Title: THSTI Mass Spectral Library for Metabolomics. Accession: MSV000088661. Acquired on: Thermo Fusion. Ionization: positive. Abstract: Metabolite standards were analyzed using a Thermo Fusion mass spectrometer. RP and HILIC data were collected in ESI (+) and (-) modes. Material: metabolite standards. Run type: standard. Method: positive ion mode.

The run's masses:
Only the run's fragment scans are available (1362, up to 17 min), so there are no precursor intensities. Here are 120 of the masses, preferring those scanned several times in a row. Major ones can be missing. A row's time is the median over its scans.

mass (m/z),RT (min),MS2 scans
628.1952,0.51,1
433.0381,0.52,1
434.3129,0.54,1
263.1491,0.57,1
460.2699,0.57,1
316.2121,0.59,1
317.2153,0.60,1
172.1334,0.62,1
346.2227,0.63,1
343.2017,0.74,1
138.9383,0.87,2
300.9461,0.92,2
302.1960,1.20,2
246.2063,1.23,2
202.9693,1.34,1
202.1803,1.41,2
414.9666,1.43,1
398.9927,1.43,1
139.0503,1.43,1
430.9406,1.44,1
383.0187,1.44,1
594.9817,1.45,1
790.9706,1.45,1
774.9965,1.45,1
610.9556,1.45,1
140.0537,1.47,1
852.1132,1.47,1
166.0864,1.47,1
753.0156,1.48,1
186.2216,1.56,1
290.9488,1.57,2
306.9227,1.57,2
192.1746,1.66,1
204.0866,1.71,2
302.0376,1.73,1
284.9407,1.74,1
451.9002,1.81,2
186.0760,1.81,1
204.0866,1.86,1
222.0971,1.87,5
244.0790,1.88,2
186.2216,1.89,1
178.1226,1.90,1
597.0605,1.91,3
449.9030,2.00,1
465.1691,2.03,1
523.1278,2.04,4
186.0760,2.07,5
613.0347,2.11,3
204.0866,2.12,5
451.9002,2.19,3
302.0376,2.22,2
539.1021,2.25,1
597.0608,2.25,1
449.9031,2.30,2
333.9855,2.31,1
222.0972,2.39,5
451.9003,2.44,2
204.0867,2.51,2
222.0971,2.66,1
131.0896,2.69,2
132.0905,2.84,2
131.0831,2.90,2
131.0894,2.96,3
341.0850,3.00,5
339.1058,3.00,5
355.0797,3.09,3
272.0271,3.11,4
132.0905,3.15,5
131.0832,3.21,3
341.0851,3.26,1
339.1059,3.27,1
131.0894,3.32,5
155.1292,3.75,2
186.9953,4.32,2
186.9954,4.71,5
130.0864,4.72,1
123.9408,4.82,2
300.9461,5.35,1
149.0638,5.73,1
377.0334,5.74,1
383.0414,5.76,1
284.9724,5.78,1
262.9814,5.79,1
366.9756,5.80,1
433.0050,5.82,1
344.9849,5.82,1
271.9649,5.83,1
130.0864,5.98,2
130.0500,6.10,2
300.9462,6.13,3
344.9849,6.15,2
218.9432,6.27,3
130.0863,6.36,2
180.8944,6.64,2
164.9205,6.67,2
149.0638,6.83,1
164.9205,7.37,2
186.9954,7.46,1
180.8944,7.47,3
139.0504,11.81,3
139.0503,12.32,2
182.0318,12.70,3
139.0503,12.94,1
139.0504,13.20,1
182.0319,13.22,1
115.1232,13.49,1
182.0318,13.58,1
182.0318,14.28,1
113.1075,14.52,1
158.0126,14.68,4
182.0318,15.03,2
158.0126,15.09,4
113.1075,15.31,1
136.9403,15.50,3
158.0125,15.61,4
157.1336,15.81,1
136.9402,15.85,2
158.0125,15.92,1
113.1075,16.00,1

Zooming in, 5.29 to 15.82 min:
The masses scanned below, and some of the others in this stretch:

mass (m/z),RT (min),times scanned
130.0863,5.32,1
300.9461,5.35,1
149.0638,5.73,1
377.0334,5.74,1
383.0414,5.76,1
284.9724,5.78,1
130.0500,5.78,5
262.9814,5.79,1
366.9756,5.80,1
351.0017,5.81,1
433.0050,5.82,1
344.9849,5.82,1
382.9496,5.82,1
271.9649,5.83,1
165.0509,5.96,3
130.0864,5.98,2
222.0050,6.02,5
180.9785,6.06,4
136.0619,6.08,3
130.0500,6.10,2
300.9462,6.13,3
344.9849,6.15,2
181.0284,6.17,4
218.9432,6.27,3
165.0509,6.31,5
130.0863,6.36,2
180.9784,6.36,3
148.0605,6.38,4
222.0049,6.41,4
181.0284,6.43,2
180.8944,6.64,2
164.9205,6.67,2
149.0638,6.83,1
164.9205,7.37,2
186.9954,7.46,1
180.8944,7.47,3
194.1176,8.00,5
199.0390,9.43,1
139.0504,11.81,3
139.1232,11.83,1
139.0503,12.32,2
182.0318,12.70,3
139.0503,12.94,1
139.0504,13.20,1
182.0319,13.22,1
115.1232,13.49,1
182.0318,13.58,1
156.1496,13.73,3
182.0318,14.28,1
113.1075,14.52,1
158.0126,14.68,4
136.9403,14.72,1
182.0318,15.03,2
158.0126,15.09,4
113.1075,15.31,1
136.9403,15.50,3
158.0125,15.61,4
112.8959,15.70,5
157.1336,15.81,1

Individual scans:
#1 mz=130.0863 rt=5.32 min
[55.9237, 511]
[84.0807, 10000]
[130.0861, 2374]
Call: C6H12NO2+; most likely C6H11NO2 as [M+H]+. No structure assigned. This scan alone may not settle the call.
Peak assignments: 130.0861 C6H12NO2+ (precursor); 84.0807 C5H10N+

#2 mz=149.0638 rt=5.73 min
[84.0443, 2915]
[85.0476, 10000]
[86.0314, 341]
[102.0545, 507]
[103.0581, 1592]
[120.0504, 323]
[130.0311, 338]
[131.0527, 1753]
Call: The ion is C5H10NO4+. The selected precursor is its M+1 isotope peak.

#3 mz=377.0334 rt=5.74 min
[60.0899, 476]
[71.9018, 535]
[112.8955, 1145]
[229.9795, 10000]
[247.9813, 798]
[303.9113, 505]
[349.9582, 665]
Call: Likely inorganic or metal-containing ion.

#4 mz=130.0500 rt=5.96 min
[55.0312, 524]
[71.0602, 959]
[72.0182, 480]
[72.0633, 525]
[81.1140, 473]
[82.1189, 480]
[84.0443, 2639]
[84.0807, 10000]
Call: C5H8NO3+; most likely C5H7NO3 as [M+H]+. No structure assigned. Much of the strong signal is not assigned to this ion.

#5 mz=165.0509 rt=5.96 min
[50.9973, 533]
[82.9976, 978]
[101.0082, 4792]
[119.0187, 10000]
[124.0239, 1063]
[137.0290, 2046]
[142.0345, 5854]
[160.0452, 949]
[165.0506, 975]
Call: Probably not a sample metabolite as such: magnesium adduct ion, MgC6H9N2O2+.

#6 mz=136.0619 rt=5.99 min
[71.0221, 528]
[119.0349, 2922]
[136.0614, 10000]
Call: The ion is C5H6N5+. This scan alone may not settle the call.
Peak assignments: 136.0614 C5H6N5+ (precursor); 119.0349 C5H3N4+

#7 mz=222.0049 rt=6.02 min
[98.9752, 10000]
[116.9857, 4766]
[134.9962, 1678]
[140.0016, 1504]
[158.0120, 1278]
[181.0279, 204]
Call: Probably not a sample metabolite as such: calcium adduct ion, CaC6H9NO4Na+.

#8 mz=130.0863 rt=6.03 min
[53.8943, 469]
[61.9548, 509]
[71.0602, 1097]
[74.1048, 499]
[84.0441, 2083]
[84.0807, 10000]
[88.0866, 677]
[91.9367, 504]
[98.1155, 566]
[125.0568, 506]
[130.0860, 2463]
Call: C6H12NO2+; most likely C6H11NO2 as [M+H]+. No structure assigned. This scan alone may not settle the call.
Ranked candidates for C6H11NO2 [M+H]+: cycloleucine, NC1(C(=O)O)CCCC1 33%; not listed 67%
Peak assignments: 130.0860 C6H12NO2+ (precursor); 84.0807 C5H10N+; 84.0441 C4H6NO+

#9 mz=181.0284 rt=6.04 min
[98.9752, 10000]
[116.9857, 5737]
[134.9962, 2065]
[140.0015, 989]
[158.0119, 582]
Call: Probably not a sample metabolite as such: calcium adduct ion, CaC6H9N2O2+.

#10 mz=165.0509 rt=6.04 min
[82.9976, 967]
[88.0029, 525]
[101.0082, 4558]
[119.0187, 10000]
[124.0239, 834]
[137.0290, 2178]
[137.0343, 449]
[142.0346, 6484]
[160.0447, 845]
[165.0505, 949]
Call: Probably not a sample metabolite as such: magnesium adduct ion, MgC6H9N2O2+.

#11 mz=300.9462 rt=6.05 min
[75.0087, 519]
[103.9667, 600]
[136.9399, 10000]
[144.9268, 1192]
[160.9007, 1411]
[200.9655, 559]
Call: Probably not a sample metabolite as such: salt cluster ion, C6H9O6Na2K2+. This scan alone may not settle the call.

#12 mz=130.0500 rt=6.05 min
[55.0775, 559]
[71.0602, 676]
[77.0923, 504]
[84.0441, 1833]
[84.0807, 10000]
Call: C5H8NO3+; most likely C5H7NO3 as [M+H]+. No structure assigned. Much of the strong signal is not assigned to this ion.

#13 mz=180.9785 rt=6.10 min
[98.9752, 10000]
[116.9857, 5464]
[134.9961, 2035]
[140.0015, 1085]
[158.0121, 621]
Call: Likely inorganic or metal-containing ion.

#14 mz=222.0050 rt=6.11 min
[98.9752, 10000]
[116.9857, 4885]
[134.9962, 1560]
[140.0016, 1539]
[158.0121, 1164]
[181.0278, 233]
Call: Probably not a sample metabolite as such: calcium adduct ion, CaC6H9NO4Na+.

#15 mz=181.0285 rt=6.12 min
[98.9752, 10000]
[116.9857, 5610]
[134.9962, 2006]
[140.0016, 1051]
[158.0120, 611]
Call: Probably not a sample metabolite as such: calcium adduct ion, CaC6H9N2O2+.

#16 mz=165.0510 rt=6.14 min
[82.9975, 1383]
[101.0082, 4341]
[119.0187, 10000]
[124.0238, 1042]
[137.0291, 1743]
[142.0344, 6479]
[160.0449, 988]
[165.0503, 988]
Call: Probably not a sample metabolite as such: magnesium adduct ion, MgC6H9N2O2+.

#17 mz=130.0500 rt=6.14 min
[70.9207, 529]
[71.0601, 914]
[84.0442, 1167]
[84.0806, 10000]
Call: C5H8NO3+; most likely C5H7NO3 as [M+H]+. No structure assigned. Much of the strong signal is not assigned to this ion.

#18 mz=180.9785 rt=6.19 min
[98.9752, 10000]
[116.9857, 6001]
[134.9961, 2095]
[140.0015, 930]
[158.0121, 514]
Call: Likely inorganic or metal-containing ion.

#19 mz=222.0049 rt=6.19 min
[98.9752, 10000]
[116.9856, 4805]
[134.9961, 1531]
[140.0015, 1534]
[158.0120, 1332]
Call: Probably not a sample metabolite as such: calcium adduct ion, CaC6H9NO4Na+.

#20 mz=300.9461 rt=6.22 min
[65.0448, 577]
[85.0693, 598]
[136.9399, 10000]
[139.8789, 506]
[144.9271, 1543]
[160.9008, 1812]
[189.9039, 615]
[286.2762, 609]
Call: Probably not a sample metabolite as such: salt cluster ion, C6H9O6Na2K2+. This scan alone may not settle the call.

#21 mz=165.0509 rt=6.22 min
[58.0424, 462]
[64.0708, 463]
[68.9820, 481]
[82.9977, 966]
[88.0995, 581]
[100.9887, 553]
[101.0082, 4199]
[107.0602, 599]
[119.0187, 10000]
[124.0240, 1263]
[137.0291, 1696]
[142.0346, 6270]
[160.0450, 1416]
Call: Probably not a sample metabolite as such: magnesium adduct ion, MgC6H9N2O2+.

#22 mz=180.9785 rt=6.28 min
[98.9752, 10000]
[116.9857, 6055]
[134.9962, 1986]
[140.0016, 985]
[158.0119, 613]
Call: Likely inorganic or metal-containing ion.

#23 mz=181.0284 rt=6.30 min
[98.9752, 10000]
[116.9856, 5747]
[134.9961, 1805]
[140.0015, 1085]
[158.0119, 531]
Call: Probably not a sample metabolite as such: calcium adduct ion, CaC6H9N2O2+.

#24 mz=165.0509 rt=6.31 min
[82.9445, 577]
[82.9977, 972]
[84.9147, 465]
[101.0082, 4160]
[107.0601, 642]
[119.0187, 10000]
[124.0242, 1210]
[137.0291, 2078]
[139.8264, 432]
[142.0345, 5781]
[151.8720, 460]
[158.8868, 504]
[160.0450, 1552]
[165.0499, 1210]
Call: Probably not a sample metabolite as such: magnesium adduct ion, MgC6H9N2O2+.

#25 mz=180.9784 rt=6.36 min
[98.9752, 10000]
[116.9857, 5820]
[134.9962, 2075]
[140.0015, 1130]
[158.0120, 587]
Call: Likely inorganic or metal-containing ion.

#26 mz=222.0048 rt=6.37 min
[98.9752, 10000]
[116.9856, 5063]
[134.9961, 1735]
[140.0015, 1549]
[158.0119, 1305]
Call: Probably not a sample metabolite as such: calcium adduct ion, CaC6H9NO4Na+.

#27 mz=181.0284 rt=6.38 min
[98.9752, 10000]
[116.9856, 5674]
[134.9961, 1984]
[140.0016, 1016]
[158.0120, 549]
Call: Probably not a sample metabolite as such: calcium adduct ion, CaC6H9N2O2+.

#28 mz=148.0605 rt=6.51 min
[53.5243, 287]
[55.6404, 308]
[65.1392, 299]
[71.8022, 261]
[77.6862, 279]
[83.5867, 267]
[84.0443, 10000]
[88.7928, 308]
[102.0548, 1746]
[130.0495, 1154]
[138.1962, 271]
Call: glutamic acid, NC(CCC(=O)O)C(=O)O; C5H9NO4, [M+H]+. No standard was run.
Ranked candidates for C5H9NO4 [M+H]+: glutamic acid, NC(CCC(=O)O)C(=O)O 93%; not listed 7%
Peak assignments: 130.0495 C5H8NO3+; 102.0548 C4H8NO2+; 84.0443 C4H6NO+

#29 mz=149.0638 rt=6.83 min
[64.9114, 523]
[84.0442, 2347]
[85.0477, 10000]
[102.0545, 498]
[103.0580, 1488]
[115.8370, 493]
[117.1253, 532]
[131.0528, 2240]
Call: The ion is C5H10NO4+. The selected precursor is its M+1 isotope peak.

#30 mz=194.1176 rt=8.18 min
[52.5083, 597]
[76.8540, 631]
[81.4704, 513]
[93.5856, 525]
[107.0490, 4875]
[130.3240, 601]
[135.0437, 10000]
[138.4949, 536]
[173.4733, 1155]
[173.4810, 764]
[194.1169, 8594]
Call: The ion is C11H16NO2+.
Peak assignments: 194.1169 C11H16NO2+ (precursor); 135.0437 C8H7O2+; 107.0490 C7H7O+

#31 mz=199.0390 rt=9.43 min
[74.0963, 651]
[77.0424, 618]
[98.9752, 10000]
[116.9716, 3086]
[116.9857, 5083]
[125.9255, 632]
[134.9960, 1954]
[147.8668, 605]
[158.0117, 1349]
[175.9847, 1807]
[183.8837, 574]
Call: Likely inorganic or metal-containing ion.

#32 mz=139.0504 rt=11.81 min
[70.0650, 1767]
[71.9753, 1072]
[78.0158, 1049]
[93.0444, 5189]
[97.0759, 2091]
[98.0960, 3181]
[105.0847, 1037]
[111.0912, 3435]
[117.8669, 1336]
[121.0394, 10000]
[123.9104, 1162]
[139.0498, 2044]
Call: C6H7N2O2+; most likely C6H6N2O2 as [M+H]+. No structure assigned.

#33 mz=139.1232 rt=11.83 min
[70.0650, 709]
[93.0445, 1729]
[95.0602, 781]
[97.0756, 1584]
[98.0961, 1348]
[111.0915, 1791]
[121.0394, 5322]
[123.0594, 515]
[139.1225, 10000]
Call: Ion formula probably C8H15N2+.

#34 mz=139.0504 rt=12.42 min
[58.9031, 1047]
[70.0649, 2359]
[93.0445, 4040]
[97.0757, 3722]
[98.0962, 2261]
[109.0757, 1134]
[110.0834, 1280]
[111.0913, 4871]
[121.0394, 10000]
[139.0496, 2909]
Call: C6H7N2O2+; most likely C6H6N2O2 as [M+H]+. No structure assigned.

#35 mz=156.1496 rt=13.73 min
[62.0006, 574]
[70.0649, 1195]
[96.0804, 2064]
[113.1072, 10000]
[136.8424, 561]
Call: C8H18N3+; most likely C8H17N3 as [M+H]+. No structure assigned.
Ranked candidates for C8H17N3 [M+H]+: 1-[2-(aziridin-1-yl)ethyl]piperazine, C1CN(CCN2CC2)CCN1 10%; not listed 90%
Peak assignments: 113.1072 C6H13N2+; 96.0804 C6H10N+; 70.0649 C4H8N+

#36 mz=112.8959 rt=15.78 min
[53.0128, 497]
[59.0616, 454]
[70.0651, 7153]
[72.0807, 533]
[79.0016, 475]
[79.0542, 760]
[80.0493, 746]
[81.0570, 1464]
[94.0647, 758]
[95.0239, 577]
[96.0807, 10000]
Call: Not annotated.

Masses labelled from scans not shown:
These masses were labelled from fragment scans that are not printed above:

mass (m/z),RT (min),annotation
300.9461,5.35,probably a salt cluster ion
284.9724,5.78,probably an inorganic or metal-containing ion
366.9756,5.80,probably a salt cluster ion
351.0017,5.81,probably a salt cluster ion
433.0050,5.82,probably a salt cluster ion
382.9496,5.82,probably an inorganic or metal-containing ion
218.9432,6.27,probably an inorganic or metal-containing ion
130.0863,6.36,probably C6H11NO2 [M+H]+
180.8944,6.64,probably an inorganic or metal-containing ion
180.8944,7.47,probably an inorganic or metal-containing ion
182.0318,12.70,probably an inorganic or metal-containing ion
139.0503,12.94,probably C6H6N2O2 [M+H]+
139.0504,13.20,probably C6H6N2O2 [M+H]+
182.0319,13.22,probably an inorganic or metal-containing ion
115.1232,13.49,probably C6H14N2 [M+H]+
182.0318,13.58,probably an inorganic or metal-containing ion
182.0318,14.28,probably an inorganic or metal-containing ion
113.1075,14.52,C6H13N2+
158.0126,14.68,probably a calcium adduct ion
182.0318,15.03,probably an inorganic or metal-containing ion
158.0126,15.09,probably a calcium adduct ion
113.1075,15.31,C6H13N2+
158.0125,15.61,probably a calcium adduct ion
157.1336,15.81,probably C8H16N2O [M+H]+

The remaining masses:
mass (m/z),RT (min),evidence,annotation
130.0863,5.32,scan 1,probably C6H11NO2 [M+H]+
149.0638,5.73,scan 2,perhaps an isotope peak of C5H10NO4+
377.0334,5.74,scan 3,probably an inorganic or metal-containing ion
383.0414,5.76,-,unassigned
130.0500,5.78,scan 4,probably C5H7NO3 [M+H]+ (the spectrum may be mixed)
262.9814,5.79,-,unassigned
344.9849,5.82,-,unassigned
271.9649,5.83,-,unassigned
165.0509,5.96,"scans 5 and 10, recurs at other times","probably a magnesium adduct ion (perhaps background, or a peak's tail)"
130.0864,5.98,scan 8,probably C6H11NO2 [M+H]+
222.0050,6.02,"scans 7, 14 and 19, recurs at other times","probably a calcium adduct ion (perhaps background, or a peak's tail)"
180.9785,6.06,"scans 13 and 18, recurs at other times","probably an inorganic or metal-containing ion (perhaps background, or a peak's tail)"
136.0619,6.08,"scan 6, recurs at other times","probably C5H6N5+ (perhaps background, or a peak's tail)"
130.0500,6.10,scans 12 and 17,probably C5H7NO3 [M+H]+ (the spectrum may be mixed)
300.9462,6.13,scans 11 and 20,probably a salt cluster ion
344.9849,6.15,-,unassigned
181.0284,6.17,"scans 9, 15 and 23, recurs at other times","probably a calcium adduct ion (perhaps background, or a peak's tail)"
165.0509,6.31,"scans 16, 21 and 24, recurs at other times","probably a magnesium adduct ion (perhaps background, or a peak's tail)"
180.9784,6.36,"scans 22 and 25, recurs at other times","probably an inorganic or metal-containing ion (perhaps background, or a peak's tail)"
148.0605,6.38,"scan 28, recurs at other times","glutamic acid, C5H9NO4 [M+H]+ (perhaps background, or a peak's tail)"
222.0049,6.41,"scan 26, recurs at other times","probably a calcium adduct ion (perhaps background, or a peak's tail)"
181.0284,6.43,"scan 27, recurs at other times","probably a calcium adduct ion (perhaps background, or a peak's tail)"
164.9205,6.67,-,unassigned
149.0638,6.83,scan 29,perhaps an isotope peak of C5H10NO4+
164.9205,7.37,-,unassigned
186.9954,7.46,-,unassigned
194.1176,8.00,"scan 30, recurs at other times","C11H16NO2+ (perhaps background, or a peak's tail)"
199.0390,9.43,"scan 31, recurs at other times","probably an inorganic or metal-containing ion (perhaps background, or a peak's tail)"
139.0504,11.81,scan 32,probably C6H6N2O2 [M+H]+
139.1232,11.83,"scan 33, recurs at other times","tentatively C8H15N2+ (perhaps background, or a peak's tail)"
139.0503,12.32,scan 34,probably C6H6N2O2 [M+H]+
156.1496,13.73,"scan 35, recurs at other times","probably C8H17N3 [M+H]+ (perhaps background, or a peak's tail)"
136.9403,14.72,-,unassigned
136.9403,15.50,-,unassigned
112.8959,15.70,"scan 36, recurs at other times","unassigned (perhaps background, or a peak's tail)"